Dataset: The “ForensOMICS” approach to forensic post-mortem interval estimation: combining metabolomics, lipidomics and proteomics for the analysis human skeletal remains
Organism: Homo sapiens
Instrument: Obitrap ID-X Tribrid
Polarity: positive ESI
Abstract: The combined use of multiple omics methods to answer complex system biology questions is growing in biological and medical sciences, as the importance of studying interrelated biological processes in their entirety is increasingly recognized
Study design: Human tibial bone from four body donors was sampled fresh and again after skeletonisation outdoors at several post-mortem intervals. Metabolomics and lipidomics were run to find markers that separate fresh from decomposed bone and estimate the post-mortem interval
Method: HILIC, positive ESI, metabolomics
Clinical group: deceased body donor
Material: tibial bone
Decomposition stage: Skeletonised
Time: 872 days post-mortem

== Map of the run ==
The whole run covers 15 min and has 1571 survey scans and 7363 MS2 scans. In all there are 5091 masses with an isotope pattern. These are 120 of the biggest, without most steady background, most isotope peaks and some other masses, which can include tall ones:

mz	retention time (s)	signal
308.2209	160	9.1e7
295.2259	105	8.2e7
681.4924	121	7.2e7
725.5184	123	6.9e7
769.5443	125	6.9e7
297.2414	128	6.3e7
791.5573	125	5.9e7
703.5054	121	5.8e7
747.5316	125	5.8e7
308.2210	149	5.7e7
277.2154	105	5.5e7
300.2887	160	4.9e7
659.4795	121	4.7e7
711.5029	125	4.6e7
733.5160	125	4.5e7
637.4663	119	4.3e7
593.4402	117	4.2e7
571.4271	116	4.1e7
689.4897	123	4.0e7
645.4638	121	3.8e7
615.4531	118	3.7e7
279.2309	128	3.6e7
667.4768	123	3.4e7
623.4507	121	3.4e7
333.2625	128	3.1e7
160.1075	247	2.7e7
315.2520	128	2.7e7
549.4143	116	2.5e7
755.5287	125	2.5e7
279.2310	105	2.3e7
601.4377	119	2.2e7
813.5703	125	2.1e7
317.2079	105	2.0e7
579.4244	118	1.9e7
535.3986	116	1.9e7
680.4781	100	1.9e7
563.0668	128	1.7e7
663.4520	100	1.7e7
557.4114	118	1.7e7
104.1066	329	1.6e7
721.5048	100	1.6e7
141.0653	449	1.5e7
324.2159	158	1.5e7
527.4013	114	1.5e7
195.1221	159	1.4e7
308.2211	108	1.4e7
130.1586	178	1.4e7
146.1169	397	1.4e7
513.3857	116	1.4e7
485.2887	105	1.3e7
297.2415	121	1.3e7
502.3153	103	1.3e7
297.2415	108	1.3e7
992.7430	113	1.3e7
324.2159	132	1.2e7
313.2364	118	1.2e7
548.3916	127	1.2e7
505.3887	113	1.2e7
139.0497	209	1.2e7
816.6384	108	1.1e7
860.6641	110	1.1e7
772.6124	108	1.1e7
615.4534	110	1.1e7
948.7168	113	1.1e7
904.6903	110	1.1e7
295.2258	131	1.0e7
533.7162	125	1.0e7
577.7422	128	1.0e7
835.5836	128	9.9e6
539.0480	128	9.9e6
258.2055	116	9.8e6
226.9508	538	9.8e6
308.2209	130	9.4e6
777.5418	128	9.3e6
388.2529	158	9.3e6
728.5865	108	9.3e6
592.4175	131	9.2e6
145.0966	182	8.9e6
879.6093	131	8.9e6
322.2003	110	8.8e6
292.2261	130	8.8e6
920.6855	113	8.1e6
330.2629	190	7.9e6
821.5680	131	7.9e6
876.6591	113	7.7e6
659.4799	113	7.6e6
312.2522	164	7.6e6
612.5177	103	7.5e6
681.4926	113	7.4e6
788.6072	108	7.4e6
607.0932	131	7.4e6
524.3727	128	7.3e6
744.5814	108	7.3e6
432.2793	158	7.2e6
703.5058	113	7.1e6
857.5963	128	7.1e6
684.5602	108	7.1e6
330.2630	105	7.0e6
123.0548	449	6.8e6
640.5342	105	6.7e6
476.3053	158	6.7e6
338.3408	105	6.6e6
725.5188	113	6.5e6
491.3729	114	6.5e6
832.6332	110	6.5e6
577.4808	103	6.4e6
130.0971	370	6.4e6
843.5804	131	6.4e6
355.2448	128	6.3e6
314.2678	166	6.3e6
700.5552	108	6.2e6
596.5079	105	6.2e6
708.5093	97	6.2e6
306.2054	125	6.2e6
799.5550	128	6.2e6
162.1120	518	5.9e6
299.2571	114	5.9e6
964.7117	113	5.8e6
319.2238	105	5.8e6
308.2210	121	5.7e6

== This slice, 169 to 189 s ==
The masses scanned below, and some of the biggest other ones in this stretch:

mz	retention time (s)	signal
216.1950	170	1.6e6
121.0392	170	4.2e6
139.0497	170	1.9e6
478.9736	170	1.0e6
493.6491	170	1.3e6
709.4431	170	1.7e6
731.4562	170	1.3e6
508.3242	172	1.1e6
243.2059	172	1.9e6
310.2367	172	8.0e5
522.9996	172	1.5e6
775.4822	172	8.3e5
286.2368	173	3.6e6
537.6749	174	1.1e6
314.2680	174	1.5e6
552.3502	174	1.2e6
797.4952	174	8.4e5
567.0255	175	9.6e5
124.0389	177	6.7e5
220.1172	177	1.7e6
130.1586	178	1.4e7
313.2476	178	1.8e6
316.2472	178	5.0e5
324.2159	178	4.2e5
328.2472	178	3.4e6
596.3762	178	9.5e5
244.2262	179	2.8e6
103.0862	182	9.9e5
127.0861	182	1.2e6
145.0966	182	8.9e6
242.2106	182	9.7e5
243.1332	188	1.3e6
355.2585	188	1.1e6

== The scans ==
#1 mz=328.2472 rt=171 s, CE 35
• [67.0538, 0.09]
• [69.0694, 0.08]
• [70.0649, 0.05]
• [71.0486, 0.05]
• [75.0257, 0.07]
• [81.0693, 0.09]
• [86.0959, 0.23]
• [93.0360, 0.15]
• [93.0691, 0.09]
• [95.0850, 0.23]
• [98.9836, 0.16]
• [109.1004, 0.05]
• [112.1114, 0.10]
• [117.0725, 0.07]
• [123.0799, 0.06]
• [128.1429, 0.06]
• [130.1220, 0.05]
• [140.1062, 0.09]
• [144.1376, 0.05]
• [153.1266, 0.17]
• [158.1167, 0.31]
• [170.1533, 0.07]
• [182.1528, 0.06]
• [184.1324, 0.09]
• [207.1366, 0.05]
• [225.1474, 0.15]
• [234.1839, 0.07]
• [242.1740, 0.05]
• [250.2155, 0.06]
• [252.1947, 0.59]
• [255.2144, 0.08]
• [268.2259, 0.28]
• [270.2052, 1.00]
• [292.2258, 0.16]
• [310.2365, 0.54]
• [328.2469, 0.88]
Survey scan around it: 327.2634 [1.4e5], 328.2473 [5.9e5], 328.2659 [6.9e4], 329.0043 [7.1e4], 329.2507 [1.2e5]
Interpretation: Likely formula C18H33NO4 ([M+H]+, ion C18H34NO4+). Estimated probability 0.75.

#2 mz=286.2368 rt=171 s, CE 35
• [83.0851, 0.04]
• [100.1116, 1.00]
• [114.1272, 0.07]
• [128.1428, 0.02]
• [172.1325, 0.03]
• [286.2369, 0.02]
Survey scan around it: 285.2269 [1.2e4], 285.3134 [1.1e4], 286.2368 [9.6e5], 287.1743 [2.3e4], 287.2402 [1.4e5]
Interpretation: Composition C16H32NO3+; not identified further. Estimated probability 0.98.

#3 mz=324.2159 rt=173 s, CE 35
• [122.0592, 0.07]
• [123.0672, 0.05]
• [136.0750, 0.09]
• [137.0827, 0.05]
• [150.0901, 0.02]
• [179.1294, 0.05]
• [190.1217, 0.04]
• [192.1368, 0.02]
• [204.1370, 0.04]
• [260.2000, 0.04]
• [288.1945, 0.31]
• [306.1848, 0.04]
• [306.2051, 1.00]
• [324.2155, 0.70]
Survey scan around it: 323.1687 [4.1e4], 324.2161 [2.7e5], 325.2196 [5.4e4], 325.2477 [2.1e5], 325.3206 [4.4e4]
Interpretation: Likely formula C18H29NO4 ([M+H]+, ion C18H30NO4+). Estimated probability 0.98.

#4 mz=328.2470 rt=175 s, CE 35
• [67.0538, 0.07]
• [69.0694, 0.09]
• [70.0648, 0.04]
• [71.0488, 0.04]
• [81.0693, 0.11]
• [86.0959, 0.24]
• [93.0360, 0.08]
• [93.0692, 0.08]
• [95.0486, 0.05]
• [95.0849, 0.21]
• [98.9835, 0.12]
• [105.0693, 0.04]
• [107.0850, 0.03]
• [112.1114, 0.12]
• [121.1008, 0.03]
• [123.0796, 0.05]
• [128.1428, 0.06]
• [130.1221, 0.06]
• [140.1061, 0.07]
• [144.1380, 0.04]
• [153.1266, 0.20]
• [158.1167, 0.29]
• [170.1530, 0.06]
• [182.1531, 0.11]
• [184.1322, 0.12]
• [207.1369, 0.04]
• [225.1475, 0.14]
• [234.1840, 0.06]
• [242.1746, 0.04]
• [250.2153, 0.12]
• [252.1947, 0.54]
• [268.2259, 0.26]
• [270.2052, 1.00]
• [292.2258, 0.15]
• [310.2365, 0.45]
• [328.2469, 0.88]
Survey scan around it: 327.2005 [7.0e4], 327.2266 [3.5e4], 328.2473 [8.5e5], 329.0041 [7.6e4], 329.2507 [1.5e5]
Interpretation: Composition C18H34NO4+; not identified further. Estimated probability 0.99.

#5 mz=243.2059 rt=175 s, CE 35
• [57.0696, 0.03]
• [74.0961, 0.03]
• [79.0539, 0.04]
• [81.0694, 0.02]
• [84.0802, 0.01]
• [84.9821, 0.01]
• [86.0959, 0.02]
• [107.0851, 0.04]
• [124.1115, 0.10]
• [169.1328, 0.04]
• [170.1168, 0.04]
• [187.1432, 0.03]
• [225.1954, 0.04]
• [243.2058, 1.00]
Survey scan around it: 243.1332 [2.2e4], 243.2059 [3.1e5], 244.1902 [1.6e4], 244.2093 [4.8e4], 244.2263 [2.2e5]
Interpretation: Likely formula C13H26N2O2 ([M+H]+, ion C13H27N2O2+). Estimated probability 0.81.

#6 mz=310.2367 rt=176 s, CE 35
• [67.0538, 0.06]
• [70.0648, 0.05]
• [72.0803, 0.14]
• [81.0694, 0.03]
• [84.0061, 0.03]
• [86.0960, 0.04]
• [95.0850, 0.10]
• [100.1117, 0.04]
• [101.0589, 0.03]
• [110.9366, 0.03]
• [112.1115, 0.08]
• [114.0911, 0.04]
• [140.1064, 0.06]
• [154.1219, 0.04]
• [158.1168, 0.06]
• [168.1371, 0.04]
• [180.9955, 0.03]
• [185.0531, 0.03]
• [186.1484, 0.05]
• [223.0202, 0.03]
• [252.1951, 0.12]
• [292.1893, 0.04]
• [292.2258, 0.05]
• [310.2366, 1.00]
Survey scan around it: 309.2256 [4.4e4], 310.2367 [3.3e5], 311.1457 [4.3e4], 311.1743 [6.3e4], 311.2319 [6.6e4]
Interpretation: Ion formula probably C18H32NO3+. Estimated probability 0.81.

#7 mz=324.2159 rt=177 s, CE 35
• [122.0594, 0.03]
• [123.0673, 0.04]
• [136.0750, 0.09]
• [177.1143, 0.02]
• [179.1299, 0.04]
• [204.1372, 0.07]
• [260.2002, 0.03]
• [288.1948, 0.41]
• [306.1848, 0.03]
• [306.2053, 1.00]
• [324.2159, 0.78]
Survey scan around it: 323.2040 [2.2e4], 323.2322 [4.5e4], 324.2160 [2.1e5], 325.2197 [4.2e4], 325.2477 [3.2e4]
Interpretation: Likely formula C18H29NO4 ([M+H]+, ion C18H30NO4+). Estimated probability 0.99.

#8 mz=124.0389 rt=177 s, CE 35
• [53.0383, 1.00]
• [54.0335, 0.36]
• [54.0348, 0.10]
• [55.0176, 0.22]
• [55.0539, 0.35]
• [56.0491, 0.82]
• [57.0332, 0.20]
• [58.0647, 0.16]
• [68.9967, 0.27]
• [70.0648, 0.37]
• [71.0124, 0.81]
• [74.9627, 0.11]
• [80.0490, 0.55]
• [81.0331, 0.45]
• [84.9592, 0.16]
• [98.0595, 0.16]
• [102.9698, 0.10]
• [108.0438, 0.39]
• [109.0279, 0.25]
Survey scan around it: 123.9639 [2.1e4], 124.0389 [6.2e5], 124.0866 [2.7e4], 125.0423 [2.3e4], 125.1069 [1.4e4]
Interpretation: Composition C6H6NO2+; not identified further. Estimated probability 0.98.

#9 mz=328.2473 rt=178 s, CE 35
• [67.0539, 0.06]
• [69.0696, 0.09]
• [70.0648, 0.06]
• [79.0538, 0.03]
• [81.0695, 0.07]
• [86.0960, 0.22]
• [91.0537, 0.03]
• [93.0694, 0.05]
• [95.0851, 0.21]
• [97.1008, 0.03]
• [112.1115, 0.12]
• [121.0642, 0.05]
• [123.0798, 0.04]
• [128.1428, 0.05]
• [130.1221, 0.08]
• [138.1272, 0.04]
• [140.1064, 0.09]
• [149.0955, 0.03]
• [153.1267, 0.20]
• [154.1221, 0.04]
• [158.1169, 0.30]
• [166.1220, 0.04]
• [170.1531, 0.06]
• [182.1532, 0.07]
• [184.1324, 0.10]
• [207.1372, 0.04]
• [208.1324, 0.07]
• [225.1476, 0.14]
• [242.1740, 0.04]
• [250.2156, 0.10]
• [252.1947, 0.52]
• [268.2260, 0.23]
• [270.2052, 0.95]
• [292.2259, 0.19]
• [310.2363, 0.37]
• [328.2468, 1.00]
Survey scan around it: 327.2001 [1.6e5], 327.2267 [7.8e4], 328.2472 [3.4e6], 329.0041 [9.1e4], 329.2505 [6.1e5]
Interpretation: Composition C18H34NO4+; not identified further. Estimated probability 0.99.

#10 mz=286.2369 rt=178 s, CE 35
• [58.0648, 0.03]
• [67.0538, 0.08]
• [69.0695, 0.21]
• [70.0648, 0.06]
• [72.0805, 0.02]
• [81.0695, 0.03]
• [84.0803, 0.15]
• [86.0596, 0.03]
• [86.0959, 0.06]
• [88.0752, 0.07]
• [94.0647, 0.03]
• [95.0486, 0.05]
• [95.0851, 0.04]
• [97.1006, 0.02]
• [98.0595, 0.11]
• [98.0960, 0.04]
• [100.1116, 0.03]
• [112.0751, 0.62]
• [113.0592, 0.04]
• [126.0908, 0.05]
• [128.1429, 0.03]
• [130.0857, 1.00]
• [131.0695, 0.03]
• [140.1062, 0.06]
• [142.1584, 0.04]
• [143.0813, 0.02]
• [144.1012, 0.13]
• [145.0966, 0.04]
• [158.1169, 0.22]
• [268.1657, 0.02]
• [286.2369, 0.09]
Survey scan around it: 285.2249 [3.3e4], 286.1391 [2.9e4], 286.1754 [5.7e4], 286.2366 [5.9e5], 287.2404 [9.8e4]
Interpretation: Ion formula probably C16H32NO3+. Estimated probability 0.76.

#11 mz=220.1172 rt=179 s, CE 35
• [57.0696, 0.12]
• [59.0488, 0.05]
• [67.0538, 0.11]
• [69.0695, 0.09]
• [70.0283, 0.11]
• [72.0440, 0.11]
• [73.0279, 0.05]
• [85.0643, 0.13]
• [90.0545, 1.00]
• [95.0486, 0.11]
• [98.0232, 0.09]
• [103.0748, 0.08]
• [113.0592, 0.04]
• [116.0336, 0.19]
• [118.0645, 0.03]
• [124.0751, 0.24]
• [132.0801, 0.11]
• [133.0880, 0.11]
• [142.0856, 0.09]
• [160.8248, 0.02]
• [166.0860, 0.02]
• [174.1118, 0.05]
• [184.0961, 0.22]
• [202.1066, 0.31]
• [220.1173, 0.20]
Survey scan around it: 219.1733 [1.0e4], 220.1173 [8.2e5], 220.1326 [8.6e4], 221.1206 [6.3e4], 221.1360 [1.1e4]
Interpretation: Neutral formula C9H17NO5 ([M+H]+); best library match pantothenic acid, SMILES CC(C)(CO)C(O)C(=O)NCCC(=O)O.

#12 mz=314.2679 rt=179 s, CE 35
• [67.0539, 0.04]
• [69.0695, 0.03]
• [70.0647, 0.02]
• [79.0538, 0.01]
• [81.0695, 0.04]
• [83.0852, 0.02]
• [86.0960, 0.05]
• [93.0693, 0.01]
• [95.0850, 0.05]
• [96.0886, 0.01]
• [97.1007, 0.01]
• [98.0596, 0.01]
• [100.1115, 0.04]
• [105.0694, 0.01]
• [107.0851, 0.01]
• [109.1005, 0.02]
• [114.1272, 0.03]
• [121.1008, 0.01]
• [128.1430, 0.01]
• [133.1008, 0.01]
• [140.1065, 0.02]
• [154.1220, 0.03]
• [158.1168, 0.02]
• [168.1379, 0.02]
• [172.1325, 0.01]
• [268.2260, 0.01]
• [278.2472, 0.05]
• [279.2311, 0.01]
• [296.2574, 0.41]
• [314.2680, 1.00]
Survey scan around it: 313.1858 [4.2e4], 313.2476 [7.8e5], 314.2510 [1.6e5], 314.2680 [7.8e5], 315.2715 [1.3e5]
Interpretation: Likely formula C18H35NO3 ([M+H]+, ion C18H36NO3+). Estimated probability 0.72.

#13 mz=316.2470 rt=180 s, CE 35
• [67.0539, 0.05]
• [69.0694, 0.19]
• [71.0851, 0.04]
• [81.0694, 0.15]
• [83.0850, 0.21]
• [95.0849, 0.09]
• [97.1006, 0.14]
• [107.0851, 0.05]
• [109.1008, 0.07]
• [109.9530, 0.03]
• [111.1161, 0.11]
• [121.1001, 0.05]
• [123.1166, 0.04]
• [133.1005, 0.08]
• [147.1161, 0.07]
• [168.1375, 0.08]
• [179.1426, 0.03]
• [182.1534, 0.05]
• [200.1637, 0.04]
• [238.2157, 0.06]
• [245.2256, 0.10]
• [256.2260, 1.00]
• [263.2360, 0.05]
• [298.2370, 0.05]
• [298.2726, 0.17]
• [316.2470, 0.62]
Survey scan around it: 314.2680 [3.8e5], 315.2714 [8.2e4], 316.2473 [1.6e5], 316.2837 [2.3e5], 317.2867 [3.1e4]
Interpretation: Composition C17H34NO4+; not identified further. Estimated probability 0.96.

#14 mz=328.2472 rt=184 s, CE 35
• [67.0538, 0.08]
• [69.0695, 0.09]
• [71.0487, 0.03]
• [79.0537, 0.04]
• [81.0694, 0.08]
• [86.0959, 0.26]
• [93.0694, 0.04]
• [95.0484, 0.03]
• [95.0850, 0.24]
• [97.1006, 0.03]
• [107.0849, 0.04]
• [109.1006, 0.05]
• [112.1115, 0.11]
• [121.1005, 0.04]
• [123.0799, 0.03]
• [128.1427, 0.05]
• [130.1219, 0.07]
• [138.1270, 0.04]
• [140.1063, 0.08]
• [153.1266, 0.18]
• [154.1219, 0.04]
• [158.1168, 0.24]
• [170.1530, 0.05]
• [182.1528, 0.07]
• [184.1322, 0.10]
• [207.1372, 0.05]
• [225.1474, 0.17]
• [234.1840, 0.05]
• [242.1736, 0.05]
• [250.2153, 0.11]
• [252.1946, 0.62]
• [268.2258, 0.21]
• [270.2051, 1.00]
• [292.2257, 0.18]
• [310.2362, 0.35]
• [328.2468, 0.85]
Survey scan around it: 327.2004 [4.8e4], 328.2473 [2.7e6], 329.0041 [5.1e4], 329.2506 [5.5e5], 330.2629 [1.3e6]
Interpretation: Composition C18H34NO4+; not identified further. Estimated probability 0.99.

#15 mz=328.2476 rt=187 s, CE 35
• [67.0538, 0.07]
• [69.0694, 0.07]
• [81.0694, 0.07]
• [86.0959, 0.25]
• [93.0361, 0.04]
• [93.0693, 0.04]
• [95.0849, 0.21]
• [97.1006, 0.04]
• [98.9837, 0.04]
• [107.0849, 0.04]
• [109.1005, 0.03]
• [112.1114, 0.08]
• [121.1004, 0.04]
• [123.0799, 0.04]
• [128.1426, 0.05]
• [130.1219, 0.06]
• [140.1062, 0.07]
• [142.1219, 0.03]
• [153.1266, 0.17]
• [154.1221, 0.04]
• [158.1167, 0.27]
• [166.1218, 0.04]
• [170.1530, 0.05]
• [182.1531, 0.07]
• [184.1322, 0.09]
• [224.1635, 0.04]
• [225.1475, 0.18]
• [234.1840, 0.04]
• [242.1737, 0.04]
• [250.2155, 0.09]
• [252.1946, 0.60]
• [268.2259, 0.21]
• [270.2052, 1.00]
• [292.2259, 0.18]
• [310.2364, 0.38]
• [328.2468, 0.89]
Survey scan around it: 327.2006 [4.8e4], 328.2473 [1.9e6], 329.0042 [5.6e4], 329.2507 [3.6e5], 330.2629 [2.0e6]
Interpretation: Composition C18H34NO4+; not identified further. Estimated probability 0.99.

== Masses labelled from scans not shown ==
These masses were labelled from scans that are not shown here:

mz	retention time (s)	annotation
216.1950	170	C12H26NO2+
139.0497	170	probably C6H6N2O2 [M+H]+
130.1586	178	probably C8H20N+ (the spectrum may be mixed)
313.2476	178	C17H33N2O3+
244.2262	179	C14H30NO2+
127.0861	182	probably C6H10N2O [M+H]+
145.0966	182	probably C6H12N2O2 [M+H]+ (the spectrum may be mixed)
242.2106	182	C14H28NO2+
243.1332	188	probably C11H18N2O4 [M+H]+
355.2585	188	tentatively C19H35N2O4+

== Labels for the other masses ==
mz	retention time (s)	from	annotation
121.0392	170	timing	probably [M+H-H2O]+ of the molecule that gives 139.0497 (C6H6N2O2)
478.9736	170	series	probably an ethoxylated polymer, in a series with steps of C2H4O
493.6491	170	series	probably an ethoxylated polymer, in a series with steps of C2H4O
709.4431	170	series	probably an ethoxylated polymer, in a series with steps of C2H4O
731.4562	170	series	probably an ethoxylated polymer, in a series with steps of C2H4O
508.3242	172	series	probably an ethoxylated polymer, in a series with steps of C2H4O
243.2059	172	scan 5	probably C13H26N2O2 [M+H]+
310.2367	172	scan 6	tentatively C18H32NO3+
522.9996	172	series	probably an ethoxylated polymer, in a series with steps of C2H4O
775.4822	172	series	probably an ethoxylated polymer, in a series with steps of C2H4O
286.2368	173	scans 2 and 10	C16H32NO3+
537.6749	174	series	probably an ethoxylated polymer, in a series with steps of C2H4O
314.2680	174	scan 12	probably C18H35NO3 [M+H]+
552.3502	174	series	probably an ethoxylated polymer, in a series with steps of C2H4O
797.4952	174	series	probably an ethoxylated polymer, in a series with steps of C2H4O
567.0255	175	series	probably an ethoxylated polymer, in a series with steps of C2H4O
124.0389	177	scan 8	C6H6NO2+
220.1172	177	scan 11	putatively pantothenic acid, C9H17NO5 [M+H]+
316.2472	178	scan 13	C17H34NO4+
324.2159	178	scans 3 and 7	probably C18H29NO4 [M+H]+
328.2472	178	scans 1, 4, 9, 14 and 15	probably C18H33NO4 [M+H]+
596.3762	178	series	probably an ethoxylated polymer, in a series with steps of C2H4O
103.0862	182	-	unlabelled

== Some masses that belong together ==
- At 170 s, 2 masses probably come from one molecule, C6H6N2O2: 139.0497 [M+H]+ and 121.0392 [M+H-H2O]+.